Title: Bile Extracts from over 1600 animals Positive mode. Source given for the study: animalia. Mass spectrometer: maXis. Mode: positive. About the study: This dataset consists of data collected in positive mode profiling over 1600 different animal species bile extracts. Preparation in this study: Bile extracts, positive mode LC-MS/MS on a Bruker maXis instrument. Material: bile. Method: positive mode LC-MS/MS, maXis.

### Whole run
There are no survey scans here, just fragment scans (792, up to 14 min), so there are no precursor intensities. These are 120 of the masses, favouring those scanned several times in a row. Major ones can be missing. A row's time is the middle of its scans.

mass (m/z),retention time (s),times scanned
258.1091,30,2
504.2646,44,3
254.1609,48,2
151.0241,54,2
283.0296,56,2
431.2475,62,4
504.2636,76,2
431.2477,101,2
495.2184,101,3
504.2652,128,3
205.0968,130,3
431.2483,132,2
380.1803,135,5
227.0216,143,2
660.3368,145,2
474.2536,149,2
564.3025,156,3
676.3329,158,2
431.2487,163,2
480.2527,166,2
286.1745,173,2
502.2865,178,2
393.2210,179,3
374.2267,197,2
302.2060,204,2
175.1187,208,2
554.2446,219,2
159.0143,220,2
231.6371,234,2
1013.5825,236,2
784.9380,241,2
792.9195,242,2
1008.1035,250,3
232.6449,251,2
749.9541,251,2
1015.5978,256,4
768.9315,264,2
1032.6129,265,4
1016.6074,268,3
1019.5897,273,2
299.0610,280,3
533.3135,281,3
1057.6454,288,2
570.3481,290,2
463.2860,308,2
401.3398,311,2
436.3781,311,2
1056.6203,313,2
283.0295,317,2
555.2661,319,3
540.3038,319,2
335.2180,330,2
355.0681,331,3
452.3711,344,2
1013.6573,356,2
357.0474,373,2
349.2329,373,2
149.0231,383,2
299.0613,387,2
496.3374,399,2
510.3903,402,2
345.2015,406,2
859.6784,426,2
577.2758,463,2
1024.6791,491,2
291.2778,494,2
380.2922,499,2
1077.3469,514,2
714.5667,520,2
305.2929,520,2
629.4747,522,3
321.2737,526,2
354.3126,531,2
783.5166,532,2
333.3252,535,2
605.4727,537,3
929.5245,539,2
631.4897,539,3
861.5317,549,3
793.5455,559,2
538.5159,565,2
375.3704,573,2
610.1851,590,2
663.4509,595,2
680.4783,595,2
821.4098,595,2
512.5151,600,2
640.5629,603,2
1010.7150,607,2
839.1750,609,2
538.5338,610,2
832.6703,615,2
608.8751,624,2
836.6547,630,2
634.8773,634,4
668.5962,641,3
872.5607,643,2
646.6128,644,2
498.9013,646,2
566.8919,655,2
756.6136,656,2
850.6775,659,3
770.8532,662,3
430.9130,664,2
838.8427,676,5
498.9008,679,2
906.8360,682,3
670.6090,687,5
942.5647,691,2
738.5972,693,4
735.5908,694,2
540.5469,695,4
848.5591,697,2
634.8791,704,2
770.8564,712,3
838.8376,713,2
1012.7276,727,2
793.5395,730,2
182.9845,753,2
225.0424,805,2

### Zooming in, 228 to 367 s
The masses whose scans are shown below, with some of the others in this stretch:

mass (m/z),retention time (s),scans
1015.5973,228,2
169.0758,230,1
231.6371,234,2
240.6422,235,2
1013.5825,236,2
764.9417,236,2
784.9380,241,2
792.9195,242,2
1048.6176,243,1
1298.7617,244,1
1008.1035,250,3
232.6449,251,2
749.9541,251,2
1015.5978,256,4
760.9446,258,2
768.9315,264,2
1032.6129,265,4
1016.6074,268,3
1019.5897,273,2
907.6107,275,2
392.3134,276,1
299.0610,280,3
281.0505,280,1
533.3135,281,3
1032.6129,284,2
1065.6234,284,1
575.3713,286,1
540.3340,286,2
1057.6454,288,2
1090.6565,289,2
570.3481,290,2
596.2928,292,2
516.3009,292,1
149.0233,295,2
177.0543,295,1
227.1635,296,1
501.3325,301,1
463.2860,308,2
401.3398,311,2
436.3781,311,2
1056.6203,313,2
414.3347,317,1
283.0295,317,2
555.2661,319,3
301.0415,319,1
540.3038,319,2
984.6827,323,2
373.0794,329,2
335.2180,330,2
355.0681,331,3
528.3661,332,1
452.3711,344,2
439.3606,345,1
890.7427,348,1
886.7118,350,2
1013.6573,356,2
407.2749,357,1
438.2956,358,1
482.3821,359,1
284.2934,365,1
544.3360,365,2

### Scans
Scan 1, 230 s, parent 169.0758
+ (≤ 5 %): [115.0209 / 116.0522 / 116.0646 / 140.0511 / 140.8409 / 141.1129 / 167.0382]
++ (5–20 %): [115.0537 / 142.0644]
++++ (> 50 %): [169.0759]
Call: Tentatively Norharman, c1ccc2c(c1)[nH]c1cnccc12 (C11H8N2, [M+H]+). Likely class: Indoles and derivatives. This scan alone may not settle the call.
Ranked candidates for C11H8N2 [M+H]+: Norharman, c1ccc2c(c1)[nH]c1cnccc12: 0.55; 5-Carboline, c1ccc2c(c1)[nH]c1ccncc12: 0.04; none of these: 0.41
Peak formulas, by exact mass: 115.0537 C9H7+ loss of C2H2N2; 142.0644 C10H8N+ loss of HCN; 169.0759 precursor

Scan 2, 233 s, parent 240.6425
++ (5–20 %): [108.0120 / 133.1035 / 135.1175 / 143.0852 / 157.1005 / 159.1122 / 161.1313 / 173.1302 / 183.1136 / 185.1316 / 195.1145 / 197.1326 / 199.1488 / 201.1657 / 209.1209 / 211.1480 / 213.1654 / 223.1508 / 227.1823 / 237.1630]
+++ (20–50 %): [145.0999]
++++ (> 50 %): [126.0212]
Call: Unknown.

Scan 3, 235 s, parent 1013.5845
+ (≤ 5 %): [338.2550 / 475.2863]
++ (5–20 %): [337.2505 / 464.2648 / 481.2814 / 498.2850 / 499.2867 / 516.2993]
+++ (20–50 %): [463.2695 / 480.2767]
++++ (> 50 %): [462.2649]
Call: Ion formula probably C52H89N2O13S2+. This ion alone may not settle the call.

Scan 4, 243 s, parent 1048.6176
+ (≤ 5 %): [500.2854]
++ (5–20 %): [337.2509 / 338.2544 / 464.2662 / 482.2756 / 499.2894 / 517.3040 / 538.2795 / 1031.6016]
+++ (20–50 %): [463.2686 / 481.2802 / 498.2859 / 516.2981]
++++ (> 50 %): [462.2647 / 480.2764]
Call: Composition C52H94N3O14S2+; not identified further. This ion alone may not settle the call.

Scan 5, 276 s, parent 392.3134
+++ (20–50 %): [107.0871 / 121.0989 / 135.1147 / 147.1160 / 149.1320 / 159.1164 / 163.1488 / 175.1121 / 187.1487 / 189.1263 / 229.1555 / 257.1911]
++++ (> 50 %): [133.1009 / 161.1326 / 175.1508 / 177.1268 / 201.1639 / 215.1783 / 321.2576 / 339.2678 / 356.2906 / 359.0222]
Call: C24H42NO3+; most likely C24H41NO3 as [M+H]+. No structure assigned. Likely class: Steroids and steroid derivatives.
Ranked candidates for C24H41NO3 [M+H]+: CC(CCC(N)=O)C1CCC2C3C(O)CC4CC(O)CCC4(C)C3CCC12C: 0.15; CC(CCC(N)=O)C1CCC2C3CC(O)C4CC(O)CCC4(C)C3CCC12C (in silico): 0.08; none of these: 0.77
Peak formulas, by exact mass: 133.1009 C10H13+; 147.1160 C11H15+; 149.1320 C11H17+; 159.1164 C12H15+; 161.1326 C12H17+; 163.1488 C12H19+; 175.1121 C12H15O+; 177.1268 C12H17O+; 187.1487 C14H19+; 189.1263 C13H17O+; 201.1639 C15H21+; 215.1783 C16H23+; 321.2576 C24H33+; 339.2678 C24H35O+ loss of 2 H2O + NH3; 356.2906 C24H38NO+ loss of 2 H2O

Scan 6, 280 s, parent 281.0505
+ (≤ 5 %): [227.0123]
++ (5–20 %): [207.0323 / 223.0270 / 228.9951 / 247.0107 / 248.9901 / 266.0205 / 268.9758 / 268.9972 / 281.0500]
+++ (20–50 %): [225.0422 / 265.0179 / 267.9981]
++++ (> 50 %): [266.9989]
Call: Reads as siloxane background ion.

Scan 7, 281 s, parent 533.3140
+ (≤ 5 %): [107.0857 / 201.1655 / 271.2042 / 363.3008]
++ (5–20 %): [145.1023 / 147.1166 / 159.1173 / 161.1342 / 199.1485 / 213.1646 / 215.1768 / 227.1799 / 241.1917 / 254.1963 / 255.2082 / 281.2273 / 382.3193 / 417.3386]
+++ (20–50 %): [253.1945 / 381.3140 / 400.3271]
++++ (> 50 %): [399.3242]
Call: C27H48O8S, [M+H]+, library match (level 2). SMILES CC(CCCC(C)(O)COS(=O)(=O)O)C1CCC2C3C(O)CC4CC(O)CCC4(C)C3CC(O)C12C.
Peak formulas, by exact mass: 107.0857 C8H11+; 145.1023 C11H13+; 147.1166 C11H15+; 159.1173 C12H15+; 161.1342 C9H21S+; 199.1485 C15H19+; 201.1655 C12H25S+; 215.1768 C16H23+; 253.1945 C19H25+; 255.2082 C19H27+; 271.2042 C19H27O+; 381.3140 C24H45OS+; 399.3242 C24H47O2S+; 417.3386 C24H49O3S+

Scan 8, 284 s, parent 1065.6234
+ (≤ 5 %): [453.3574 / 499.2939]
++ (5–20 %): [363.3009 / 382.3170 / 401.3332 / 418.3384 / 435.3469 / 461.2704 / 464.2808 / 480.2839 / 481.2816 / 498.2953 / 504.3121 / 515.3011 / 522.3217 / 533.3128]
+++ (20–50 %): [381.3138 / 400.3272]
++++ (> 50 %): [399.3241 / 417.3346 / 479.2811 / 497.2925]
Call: Comes out with scan 7, and the two masses fit one molecule, C27H48O8S, as [M+H]+ there and [2M+H]+ here. So this ion is probably C54H97O16S2+.
Ranked candidates for C27H48O8S [2M+H]+: 5b-Cyprinol sulfate, CC(CCCC(CO)COS(=O)(=O)O)C1CCC2C3C(O)CC4CC(O)CCC4(C)C3CC(O)C12C: 0.24; CC(CCCC(CO)COS(=O)(=O)O)C1CCC2C3C(O)CC4CC(O)CCC4(C)C3C(O)CC12C: 0.07; CC(CCCC(C)(O)COS(=O)(=O)O)C1CCC2C3C(O)CC4CC(O)CCC4(C)C3CC(O)C12C: 0.03; none of these: 0.66
Peak formulas, by exact mass: 363.3009 C27H39+

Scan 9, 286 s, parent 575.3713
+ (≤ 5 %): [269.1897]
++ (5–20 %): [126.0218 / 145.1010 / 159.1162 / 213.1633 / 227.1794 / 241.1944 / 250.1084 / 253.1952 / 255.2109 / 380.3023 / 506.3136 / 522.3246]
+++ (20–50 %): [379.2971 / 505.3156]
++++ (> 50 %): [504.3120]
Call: C29H55N2O7S+; most likely C29H51NO7S as [M+NH4]+. No structure assigned. Likely class: Steroids and steroid derivatives.
Ranked candidates for C29H51NO7S [M+NH4]+: CC(CCCC(C)C1CCC2C3C(O)CC4CC(O)CCC4(C)C3CC(O)C12C)C(=O)NCCS(=O)(=O)O: 0.47; none of these: 0.53
Peak formulas, by exact mass: 126.0218 C2H8NO3S+; 145.1010 C11H13+; 159.1162 C12H15+; 213.1633 C16H21+; 227.1794 C17H23+; 241.1944 C18H25+; 269.1897 C19H25O+; 504.3120 C29H46NO4S+; 522.3246 C29H48NO5S+ loss of 2 H2O + NH3

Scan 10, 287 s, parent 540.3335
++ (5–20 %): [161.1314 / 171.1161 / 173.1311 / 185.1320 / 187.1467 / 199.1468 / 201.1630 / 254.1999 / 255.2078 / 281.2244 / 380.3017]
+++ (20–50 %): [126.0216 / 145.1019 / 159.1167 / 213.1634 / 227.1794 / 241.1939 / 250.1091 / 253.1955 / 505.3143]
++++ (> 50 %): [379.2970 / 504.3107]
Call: Appears at about the same time as scan 9, and together they fit one molecule, C29H51NO7S, as [M+NH4]+ there and [M+H-H2O]+ here. That would make the ion C29H50NO6S+.
Peak formulas, by exact mass: 126.0216 C2H8NO3S+; 145.1019 C11H13+; 159.1167 C12H15+; 161.1314 C12H17+; 171.1161 C13H15+; 173.1311 C13H17+; 185.1320 C14H17+; 187.1467 C14H19+; 199.1468 C15H19+; 201.1630 C15H21+; 213.1634 C16H21+; 227.1794 C17H23+; 241.1939 C18H25+; 255.2078 C19H27+; 281.2244 C21H29+; 379.2970 C27H39O+; 504.3107 C29H46NO4S+ loss of 2 H2O

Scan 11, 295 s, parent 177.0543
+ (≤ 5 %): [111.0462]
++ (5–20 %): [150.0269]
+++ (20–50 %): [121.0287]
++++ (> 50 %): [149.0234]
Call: Composition C10H9O3+; not identified further.
Ranked candidates for C10H10O4 [M+H-H2O]+: Monoethyl phthalate, CCOC(=O)c1ccccc1C(=O)O: 0.35; none of these: 0.65
Peak formulas, by exact mass: 121.0287 C7H5O2+ loss of C3H4O; 149.0234 C8H5O3+ loss of C2H4

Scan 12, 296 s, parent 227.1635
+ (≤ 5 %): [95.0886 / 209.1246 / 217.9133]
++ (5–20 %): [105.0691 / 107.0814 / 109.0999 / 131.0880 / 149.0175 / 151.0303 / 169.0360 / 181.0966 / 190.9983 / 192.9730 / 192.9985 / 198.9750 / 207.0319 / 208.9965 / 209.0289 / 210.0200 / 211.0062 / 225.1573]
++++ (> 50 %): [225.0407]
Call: Ion formula probably C13H23O3+. This ion alone may not settle the call.

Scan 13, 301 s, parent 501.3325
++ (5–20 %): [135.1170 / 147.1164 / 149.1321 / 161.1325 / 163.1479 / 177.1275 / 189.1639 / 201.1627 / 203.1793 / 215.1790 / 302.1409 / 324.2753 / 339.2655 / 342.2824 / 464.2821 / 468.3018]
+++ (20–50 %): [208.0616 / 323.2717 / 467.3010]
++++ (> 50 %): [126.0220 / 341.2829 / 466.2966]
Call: [M+NH4]+ of C26H45NO5S: Taurolithocholic acid, CC(CCC(=O)NCCS(=O)(=O)O)C1CCC2C3CCC4CC(O)CCC4(C)C3CCC12C, or an isomer much like it.
Ranked candidates for C26H45NO5S [M+NH4]+: Taurolithocholic acid, CC(CCC(=O)NCCS(=O)(=O)O)C1CCC2C3CCC4CC(O)CCC4(C)C3CCC12C: 0.41; CC(CCC(=O)NCCS(=O)(=O)O)C1CCC2C3CCC4CC(O)CCC4(C)C3CC(C)C12: 0.03; none of these: 0.56
Peak formulas, by exact mass: 126.0220 C2H8NO3S+; 135.1170 C10H15+; 147.1164 C11H15+; 149.1321 C11H17+; 161.1325 C12H17+; 163.1479 C12H19+; 177.1275 C12H17O+; 189.1639 C14H21+; 201.1627 C15H21+; 203.1793 C15H23+; 215.1790 C16H23+; 302.1409 C14H24NO4S+; 342.2824 C20H40NOS+; 466.2966 C26H44NO4S+ loss of H2O + NH3

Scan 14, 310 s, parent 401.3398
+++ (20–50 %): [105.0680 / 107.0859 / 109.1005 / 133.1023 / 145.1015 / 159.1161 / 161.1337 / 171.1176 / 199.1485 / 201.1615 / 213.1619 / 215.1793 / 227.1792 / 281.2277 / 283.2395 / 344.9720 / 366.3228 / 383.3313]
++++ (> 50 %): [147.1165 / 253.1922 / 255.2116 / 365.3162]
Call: Composition C27H45O2+; not identified further. Likely class: Steroids and steroid derivatives.
Peak formulas, by exact mass: 105.0680 C8H9+; 107.0859 C8H11+; 109.1005 C8H13+; 133.1023 C10H13+; 145.1015 C11H13+; 147.1165 C11H15+; 159.1161 C12H15+; 161.1337 C12H17+; 171.1176 C13H15+; 199.1485 C15H19+; 201.1615 C15H21+; 213.1619 C16H21+; 215.1793 C16H23+; 227.1792 C17H23+; 255.2116 C19H27+; 283.2395 C21H31+; 365.3162 C27H41+ loss of 2 H2O; 383.3313 C27H43O+ loss of H2O

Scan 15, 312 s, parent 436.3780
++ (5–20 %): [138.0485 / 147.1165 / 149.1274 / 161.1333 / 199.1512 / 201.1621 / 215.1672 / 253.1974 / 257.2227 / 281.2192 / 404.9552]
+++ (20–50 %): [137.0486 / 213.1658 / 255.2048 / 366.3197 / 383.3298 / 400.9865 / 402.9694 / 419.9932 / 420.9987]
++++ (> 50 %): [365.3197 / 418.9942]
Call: Composition C27H50NO3+; not identified further. This scan alone may not settle the call. Much of the strong signal is not assigned to this ion.

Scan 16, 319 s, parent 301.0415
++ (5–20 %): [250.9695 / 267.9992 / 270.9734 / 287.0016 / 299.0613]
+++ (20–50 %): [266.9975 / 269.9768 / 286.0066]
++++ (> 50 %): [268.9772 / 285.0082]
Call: Reads as siloxane background ion.

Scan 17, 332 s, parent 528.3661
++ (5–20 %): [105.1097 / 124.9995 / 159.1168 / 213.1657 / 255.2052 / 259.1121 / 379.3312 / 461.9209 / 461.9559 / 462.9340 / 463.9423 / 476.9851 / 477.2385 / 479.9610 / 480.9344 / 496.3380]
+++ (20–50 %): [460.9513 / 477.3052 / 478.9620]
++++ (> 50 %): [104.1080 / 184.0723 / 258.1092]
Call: Losses from the precursor: CH4O to 496.3380. Low-mass fragments fit 159.1168 C12H15+, 104.1080 C5H14NO+. Possible markers: 104.1080 (choline).

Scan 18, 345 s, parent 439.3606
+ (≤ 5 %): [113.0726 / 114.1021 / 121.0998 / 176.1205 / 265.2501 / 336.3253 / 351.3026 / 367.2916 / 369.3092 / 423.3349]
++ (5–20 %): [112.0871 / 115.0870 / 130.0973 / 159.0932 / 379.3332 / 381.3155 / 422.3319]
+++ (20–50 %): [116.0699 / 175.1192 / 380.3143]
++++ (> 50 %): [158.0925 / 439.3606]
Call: C24H47N4O3+; most likely C24H46N4O3 as [M+H]+. No structure assigned. Likely class: Carboxylic acids and derivatives.
Peak formulas, by exact mass: 112.0871 C5H10N3+; 114.1021 C5H12N3+; 115.0870 C5H11N2O+; 116.0699 C5H10NO2+; 121.0998 C9H13+; 130.0973 C5H12N3O+; 158.0925 C6H12N3O2+; 175.1192 C6H15N4O2+; 265.2501 C18H33O+; 336.3253 C22H42NO+; 351.3026 C21H39N2O2+ loss of C3H8N2O; 367.2916 C21H39N2O3+ loss of C3H8N2; 369.3092 C21H41N2O3+ loss of C3H6N2; 379.3332 C23H43N2O2+ loss of CH4N2O; 380.3143 C23H42NO3+ loss of CH5N3; 439.3606 precursor

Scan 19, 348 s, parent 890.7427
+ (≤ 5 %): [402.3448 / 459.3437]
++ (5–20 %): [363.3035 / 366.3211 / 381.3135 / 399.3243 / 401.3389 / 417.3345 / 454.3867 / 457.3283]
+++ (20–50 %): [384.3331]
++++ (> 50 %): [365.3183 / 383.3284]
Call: Tentatively 5beta-cholestane-3alpha,7alpha,12alpha,26-tetrol, CC(CO)CCCC(C)C1CCC2C3C(O)CC4CC(O)CCC4(C)C3CC(O)C12C or a related isomer (C27H48O4, [2M+NH4]+). This ion alone may not settle the call.
Peak formulas, by exact mass: 363.3035 C27H39+; 365.3183 C27H41+; 381.3135 C27H41O+; 383.3284 C27H43O+; 399.3243 C27H43O2+; 401.3389 C27H45O2+; 417.3345 C27H45O3+; 454.3867 C27H52NO4+; 457.3283 C29H45O4+; 459.3437 C29H47O4+

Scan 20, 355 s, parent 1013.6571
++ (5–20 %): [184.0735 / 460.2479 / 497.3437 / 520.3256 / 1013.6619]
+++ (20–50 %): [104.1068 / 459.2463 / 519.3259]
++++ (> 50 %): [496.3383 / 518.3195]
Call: Composition C48H100N2NaO14P2+; not identified further. Likely class: Glycerophospholipids.
Peak formulas, by exact mass: 104.1068 C5H14NO+; 1013.6619 precursor

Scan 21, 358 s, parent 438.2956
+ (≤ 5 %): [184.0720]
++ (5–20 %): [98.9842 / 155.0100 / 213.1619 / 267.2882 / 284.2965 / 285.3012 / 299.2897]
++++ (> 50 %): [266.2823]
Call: C21H45NO6P+; most likely C21H44NO6P as [M+H]+. No structure assigned. Likely class: Glycerophospholipids.
Peak formulas, by exact mass: 98.9842 H4O4P+; 155.0100 C3H8O5P+; 184.0720 C5H15NO4P+; 213.1619 C16H21+; 266.2823 C18H36N+; 284.2965 C18H38NO+

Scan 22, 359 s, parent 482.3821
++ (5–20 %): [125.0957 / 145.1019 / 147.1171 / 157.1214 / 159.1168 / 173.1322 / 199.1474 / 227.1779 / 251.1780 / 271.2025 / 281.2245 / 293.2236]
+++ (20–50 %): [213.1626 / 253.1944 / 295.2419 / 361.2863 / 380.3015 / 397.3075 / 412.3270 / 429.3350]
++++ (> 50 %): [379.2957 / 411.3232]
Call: C28H52NO5+; most likely C28H48O5 as [M+NH4]+. No structure assigned. This scan alone may not settle the call.
Ranked candidates for C28H48O5 [M+NH4]+: CC(CCC(C)C1CCC2C3C(O)CC4CC(O)CCC4(C)C3CC(O)C12C)C(C)C(=O)O: 0.04; CCC1C(O)C2C3CCC(C(C)CC(C)C(=O)O)C3(C)C(O)CC2C2(C)CCC(O)CC12C: 0.03; CCC1C2CC(O)CCC2(C)C2CC(O)C3(C)C(C(C)CC(C)C(=O)O)CCC3C2C1(C)O: 0.03; none of these: 0.90
Peak formulas, by exact mass: 125.0957 C8H13O+; 145.1019 C11H13+; 147.1171 C11H15+; 157.1214 C9H17O2+; 159.1168 C12H15+; 173.1322 C13H17+; 199.1474 C15H19+; 213.1626 C16H21+; 227.1779 C17H23+; 251.1780 C19H23+; 253.1944 C19H25+; 379.2957 C27H39O+; 397.3075 C27H41O2+; 411.3232 C28H43O2+; 429.3350 C28H45O3+ loss of 2 H2O + NH3

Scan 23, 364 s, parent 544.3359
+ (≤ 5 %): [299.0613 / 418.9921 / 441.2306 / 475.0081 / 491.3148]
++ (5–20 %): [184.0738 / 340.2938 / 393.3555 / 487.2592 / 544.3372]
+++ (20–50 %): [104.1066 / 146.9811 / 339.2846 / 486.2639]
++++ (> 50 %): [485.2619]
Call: C26H52NNaO7P+; most likely C26H52NO7P as [M+Na]+. No structure assigned. Likely class: Glycerophospholipids.
Peak formulas, by exact mass: 104.1066 C5H14NO+; 146.9811 C2H5NaO4P+; 339.2846 C19H40NaO3+; 485.2619 C23H43NaO7P+ loss of C3H9N; 491.3148 C25H48O7P+ loss of CH4NNa; 544.3372 precursor

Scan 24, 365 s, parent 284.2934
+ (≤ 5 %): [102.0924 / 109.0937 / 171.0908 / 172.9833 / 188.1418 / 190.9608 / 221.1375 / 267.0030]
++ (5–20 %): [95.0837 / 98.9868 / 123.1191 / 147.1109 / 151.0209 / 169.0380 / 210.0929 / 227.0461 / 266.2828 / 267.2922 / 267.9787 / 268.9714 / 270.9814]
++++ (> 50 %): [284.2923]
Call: Ion formula probably C18H38NO+.

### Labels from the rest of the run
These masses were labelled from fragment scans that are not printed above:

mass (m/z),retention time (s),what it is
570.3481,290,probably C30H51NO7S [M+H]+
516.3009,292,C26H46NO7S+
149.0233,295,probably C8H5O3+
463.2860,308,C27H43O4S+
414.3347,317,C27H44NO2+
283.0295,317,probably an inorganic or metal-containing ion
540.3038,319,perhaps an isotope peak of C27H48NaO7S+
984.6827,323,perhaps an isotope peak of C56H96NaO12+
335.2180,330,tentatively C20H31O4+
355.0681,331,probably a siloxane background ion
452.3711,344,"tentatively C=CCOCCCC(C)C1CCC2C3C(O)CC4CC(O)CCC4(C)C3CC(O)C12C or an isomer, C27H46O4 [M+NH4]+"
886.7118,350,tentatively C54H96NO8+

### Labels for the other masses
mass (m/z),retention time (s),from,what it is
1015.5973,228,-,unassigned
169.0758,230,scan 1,"tentatively Norharman, C11H8N2 [M+H]+"
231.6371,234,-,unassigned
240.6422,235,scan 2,unassigned
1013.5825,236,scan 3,tentatively C52H89N2O13S2+
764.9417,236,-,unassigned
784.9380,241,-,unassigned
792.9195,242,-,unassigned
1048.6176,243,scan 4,probably C52H94N3O14S2+
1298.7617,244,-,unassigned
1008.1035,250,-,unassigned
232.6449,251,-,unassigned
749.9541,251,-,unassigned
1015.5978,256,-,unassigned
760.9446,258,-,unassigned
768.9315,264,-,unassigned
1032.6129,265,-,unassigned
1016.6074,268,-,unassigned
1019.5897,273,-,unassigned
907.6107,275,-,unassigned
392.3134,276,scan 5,probably C24H41NO3 [M+H]+
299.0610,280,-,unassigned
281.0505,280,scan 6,probably a siloxane background ion
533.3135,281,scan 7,"putatively CC(CCCC(C)(O)COS(=O)(=O)O)C1CCC2C3C(O)CC4CC(O)CCC4(C)C3CC(O)C12C, C27H48O8S [M+H]+"
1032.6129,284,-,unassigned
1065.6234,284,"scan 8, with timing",probably [2M+H]+ of the molecule that gives 533.3135 (C27H48O8S)
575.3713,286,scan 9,probably C29H51NO7S [M+NH4]+
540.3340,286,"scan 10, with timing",probably [M+H-H2O]+ of the molecule that gives 575.3713 (C29H51NO7S)
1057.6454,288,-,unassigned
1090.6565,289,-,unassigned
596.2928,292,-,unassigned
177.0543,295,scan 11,C10H9O3+
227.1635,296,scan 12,tentatively C13H23O3+
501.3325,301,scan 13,"Taurolithocholic acid or an isomer, C26H45NO5S [M+NH4]+"
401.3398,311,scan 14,C27H45O2+
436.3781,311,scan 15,probably C27H50NO3+ (the spectrum may be mixed)
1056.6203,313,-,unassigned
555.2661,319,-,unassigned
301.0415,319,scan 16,probably a siloxane background ion
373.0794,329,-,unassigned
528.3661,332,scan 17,unassigned
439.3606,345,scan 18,probably C24H46N4O3 [M+H]+
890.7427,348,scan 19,"tentatively 5beta-cholestane-3alpha,7alpha,12alpha,26-tetrol or an isomer, C27H48O4 [2M+NH4]+"
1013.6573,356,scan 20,C48H100N2NaO14P2+
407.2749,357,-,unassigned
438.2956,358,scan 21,probably C21H44NO6P [M+H]+
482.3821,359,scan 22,probably C28H48O5 [M+NH4]+
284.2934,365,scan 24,tentatively C18H38NO+
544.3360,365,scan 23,probably C26H52NO7P [M+Na]+

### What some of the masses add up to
- At 281 s, 2 masses probably come from one molecule, putatively CC(CCCC(C)(O)COS(=O)(=O)O)C1CCC2C3C(O)CC4CC(O)CCC4(C)C3CC(O)C12C (C27H48O8S): 533.3135 [M+H]+ and 1065.6234 [2M+H]+.
- At 286 s, 2 masses probably come from one molecule, C29H51NO7S: 575.3713 [M+NH4]+ and 540.3340 [M+H-H2O]+.